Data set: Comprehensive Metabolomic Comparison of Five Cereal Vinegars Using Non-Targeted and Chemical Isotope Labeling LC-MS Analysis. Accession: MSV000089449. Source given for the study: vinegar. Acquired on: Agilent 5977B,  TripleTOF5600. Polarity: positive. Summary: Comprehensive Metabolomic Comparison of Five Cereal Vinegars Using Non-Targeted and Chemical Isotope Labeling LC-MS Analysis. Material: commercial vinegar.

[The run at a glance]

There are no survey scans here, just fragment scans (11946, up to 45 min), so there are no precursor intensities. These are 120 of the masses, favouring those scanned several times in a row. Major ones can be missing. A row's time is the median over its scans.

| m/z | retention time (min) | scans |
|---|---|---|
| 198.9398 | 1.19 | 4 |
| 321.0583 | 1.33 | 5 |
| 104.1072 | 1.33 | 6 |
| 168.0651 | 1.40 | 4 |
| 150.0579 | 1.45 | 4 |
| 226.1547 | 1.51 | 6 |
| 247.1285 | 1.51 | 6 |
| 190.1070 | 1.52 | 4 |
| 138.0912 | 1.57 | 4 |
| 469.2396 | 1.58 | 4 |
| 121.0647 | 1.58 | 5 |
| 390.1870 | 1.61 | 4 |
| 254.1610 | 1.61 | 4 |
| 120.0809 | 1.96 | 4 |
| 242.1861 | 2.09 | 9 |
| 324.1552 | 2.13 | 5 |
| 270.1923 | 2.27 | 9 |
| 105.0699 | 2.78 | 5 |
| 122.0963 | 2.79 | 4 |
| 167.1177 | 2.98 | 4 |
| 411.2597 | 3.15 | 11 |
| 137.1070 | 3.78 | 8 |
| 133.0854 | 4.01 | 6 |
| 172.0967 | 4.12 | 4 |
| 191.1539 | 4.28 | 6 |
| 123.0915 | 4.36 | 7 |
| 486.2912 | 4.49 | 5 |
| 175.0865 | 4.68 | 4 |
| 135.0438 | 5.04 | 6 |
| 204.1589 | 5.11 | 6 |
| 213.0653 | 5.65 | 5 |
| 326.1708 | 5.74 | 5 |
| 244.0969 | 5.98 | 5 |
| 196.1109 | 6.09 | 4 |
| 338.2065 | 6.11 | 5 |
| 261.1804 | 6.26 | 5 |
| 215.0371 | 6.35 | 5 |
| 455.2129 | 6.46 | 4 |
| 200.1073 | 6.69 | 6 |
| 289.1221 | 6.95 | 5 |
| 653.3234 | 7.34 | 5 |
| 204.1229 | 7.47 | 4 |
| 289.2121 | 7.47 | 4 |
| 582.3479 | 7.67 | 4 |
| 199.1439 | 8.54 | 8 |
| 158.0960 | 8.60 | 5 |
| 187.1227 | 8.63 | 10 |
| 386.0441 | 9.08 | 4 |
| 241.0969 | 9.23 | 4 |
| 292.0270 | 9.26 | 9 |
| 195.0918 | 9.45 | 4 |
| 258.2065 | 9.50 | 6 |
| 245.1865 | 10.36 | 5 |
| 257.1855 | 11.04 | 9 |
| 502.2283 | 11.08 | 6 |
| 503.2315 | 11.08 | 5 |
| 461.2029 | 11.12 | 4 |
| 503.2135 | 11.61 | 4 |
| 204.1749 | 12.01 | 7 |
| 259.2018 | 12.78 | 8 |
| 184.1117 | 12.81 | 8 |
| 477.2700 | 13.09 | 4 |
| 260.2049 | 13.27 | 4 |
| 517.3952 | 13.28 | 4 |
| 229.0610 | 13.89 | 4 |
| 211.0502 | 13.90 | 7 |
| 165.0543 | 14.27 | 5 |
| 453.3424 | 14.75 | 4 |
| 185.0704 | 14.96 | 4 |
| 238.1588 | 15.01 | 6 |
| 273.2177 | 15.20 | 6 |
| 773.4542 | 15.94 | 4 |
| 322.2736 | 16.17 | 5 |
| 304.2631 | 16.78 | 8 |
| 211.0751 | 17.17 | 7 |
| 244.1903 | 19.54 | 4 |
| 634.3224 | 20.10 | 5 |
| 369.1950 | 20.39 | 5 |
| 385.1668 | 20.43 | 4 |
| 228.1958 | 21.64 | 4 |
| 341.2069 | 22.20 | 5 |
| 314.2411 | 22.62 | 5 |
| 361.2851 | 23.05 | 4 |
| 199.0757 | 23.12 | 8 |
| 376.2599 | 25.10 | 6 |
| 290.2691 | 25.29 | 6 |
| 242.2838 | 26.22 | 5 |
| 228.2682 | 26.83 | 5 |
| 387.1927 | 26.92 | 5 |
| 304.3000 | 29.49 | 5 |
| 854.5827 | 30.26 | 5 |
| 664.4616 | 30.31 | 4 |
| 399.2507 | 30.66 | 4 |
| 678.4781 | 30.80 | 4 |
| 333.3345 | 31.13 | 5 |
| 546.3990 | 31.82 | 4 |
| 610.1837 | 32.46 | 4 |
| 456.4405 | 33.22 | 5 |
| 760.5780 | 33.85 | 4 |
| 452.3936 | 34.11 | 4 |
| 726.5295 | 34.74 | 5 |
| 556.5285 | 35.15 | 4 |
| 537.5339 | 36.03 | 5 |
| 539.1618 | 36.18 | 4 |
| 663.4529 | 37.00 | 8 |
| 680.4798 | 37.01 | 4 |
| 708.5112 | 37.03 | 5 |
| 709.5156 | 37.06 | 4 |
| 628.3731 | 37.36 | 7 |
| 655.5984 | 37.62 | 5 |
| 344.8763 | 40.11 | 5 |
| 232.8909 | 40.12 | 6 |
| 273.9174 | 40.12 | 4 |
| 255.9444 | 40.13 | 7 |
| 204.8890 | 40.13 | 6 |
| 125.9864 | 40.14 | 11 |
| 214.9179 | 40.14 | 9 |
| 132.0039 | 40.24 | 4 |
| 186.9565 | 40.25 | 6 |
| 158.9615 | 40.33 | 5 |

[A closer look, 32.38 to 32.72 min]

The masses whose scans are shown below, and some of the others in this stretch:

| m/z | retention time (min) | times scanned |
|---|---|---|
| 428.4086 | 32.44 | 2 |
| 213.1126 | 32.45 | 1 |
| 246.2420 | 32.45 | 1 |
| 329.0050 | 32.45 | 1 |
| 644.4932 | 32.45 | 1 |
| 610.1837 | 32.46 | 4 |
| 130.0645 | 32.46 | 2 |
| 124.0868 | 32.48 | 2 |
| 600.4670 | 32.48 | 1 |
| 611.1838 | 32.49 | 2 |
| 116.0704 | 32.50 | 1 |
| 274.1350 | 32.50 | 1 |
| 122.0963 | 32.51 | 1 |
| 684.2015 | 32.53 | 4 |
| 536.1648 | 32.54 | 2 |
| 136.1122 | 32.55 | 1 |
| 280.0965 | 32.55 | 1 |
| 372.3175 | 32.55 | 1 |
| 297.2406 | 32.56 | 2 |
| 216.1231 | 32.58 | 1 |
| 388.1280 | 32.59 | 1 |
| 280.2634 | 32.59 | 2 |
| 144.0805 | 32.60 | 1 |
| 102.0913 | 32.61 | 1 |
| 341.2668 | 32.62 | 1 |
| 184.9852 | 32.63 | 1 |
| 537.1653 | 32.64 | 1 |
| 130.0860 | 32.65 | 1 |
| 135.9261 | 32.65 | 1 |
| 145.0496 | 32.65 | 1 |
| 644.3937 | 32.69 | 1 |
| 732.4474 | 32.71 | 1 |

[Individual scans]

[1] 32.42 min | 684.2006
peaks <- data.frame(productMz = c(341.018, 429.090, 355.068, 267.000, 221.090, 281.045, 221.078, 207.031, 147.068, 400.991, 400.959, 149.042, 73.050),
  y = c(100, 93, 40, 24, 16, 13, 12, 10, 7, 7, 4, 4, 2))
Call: Reads as siloxane background ion.

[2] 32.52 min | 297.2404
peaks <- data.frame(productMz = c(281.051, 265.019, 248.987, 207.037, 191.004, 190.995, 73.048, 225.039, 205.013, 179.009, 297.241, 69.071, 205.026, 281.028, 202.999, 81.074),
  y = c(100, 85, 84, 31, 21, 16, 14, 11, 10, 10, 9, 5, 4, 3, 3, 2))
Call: Reads as siloxane background ion.

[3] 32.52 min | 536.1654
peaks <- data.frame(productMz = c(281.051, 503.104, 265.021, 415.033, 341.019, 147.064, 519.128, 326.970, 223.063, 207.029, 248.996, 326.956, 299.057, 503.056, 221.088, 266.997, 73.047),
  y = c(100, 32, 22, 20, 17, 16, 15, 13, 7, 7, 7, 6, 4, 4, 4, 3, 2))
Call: Reads as siloxane background ion.

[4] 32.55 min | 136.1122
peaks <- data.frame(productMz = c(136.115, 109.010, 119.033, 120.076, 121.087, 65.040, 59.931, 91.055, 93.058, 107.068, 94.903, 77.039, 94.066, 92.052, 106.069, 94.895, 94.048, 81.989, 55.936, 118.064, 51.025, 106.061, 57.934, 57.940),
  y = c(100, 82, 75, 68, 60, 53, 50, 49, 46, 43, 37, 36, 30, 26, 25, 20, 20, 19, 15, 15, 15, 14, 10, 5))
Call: Losses from the precursor: C3H6 to 94.066, C2H7N to 91.055, C3H9N to 77.039. By mass alone: 94.066 C6H8N+, 91.055 C7H7+, 77.039 C6H5+, 65.040 C5H5+. Possible markers: 91.055 (benzyl or tropylium). No confident formula. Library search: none.

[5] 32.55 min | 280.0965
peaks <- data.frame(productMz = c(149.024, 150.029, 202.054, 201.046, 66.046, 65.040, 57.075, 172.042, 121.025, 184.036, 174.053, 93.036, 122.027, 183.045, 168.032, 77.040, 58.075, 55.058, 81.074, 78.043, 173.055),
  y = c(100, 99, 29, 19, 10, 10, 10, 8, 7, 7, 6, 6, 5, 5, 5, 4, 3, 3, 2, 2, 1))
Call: Best ion formula, uncertain: C18H16OP+. What was isolated is the M+1 isotope of that ion.

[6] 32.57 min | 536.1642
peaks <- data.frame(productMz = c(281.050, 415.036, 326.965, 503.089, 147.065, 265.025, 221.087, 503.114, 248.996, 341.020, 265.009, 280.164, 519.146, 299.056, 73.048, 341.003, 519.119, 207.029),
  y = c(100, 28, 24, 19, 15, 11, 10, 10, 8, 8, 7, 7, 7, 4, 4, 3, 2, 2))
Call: Reads as siloxane background ion.

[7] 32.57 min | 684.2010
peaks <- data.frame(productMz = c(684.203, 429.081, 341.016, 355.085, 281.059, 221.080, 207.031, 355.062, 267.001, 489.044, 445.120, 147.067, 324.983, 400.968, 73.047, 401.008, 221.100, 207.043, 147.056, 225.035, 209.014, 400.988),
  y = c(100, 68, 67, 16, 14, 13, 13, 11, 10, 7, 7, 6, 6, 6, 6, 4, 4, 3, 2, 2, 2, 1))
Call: Reads as siloxane background ion.

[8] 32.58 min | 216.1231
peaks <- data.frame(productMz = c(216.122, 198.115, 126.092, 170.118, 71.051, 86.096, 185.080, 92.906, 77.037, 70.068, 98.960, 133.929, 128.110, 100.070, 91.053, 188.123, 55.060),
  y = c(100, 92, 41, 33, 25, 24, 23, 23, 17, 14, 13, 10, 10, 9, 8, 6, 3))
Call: Ion formula C10H18NO4+; adduct and structure open. This scan alone may not settle the call.

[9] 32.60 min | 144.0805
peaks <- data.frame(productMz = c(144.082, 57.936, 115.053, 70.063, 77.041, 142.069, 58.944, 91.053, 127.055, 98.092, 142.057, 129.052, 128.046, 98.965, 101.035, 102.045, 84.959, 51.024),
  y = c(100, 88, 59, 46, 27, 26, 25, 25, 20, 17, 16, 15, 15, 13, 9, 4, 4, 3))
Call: Best ion formula, uncertain: C10H10N+. The call may need more than this one scan. Some main peaks are unassigned, so the spectrum may be mixed.

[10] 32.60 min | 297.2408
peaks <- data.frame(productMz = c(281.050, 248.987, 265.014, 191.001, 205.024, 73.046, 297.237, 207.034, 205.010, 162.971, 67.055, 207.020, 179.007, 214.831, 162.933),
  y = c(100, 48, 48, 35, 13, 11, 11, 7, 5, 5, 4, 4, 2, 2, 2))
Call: Reads as siloxane background ion.

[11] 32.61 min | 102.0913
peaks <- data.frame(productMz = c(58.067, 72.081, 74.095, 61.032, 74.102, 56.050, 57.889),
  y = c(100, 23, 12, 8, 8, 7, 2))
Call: Best ion formula, uncertain: C5H12NO+. The call may need more than this one scan. Some main peaks are unassigned, so the spectrum may be mixed.

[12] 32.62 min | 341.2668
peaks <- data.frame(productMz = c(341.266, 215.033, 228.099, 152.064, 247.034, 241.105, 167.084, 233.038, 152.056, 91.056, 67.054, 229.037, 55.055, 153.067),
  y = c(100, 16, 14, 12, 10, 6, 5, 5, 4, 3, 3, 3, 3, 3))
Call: By mass alone: 67.054 C5H7+, 55.055 C4H7+. No confident formula. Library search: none.

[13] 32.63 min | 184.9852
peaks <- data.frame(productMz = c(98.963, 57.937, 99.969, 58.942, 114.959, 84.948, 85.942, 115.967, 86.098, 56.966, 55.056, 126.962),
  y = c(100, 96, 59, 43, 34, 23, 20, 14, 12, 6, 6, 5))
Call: Reads as inorganic or metal-containing ion.

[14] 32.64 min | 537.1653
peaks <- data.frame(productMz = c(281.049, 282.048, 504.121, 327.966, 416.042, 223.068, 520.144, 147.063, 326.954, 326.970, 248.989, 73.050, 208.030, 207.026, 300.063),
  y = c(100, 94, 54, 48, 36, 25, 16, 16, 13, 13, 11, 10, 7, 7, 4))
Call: Reads as siloxane background ion.

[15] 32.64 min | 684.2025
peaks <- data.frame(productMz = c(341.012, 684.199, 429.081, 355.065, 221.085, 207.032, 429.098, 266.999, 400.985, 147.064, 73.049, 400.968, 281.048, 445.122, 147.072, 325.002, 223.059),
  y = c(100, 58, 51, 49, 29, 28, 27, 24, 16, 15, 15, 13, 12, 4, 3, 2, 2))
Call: Reads as siloxane background ion.

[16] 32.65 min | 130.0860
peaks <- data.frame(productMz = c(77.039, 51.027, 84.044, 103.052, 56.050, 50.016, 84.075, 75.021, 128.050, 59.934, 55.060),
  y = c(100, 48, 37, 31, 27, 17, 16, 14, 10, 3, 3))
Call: C6H12NO2+; most likely C6H11NO2 as [M+H]+. No structure assigned.
Peak assignments:
- 84.044 C4H6NO+ (C2H6O lost)
- 77.039 C6H5+ (2 H2O + NH3 lost)
- 56.050 C3H6N+ (C3H6O2 lost)
- 50.016 C4H2+•

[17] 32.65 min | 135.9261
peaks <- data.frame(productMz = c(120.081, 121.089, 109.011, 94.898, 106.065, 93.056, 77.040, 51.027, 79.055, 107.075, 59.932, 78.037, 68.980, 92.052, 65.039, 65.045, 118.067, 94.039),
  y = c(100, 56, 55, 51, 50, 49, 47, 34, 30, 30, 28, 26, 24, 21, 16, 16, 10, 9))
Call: No confident formula. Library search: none.

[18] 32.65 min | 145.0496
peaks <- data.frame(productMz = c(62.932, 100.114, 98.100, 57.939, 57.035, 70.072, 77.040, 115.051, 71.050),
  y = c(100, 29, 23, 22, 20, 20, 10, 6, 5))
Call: Best ion formula, uncertain: C6H9O4+. Some main peaks are unassigned, so the spectrum may be mixed.

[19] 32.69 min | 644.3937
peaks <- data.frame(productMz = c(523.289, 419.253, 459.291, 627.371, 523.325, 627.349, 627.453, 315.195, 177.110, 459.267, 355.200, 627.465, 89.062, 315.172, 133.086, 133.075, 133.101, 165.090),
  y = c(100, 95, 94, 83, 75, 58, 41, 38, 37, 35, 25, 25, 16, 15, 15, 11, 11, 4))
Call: Losses from the precursor: NH3 to 627.371. By mass alone: 133.101 C10H13+. No confident formula. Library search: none.

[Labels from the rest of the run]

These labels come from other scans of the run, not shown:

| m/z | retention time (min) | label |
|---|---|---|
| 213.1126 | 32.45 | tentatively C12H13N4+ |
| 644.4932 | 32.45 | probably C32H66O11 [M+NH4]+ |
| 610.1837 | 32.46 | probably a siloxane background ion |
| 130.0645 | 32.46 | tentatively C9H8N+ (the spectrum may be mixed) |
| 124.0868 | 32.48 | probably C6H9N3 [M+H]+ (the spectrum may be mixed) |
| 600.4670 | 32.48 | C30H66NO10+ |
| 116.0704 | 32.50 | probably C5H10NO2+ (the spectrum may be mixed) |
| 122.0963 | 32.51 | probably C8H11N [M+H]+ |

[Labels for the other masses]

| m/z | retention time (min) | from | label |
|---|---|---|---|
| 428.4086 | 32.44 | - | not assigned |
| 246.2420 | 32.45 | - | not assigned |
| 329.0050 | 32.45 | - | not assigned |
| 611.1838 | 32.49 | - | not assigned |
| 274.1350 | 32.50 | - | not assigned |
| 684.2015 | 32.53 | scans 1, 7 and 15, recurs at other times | probably a siloxane background ion (perhaps background, or a peak's tail) |
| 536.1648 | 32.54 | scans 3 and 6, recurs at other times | probably a siloxane background ion (perhaps background, or a peak's tail) |
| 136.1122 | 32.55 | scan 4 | not assigned |
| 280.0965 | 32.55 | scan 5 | perhaps an isotope peak of C18H16OP+ |
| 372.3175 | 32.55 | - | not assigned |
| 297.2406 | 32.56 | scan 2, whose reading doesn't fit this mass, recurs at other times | not assigned (perhaps background, or a peak's tail) |
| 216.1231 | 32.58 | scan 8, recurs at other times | probably C10H18NO4+ (perhaps background, or a peak's tail) |
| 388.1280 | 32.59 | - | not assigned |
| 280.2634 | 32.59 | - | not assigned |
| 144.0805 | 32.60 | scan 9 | tentatively C10H10N+ (the spectrum may be mixed) |
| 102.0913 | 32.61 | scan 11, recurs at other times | tentatively C5H12NO+ (the spectrum may be mixed) (perhaps background, or a peak's tail) |
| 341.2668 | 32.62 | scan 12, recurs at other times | not assigned (perhaps background, or a peak's tail) |
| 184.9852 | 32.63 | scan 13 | probably an inorganic or metal-containing ion |
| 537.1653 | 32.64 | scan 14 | probably a siloxane background ion |
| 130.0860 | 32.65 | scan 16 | probably C6H11NO2 [M+H]+ |
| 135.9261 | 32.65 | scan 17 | not assigned |
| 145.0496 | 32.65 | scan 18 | tentatively C6H9O4+ (the spectrum may be mixed) |
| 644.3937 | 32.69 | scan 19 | not assigned |
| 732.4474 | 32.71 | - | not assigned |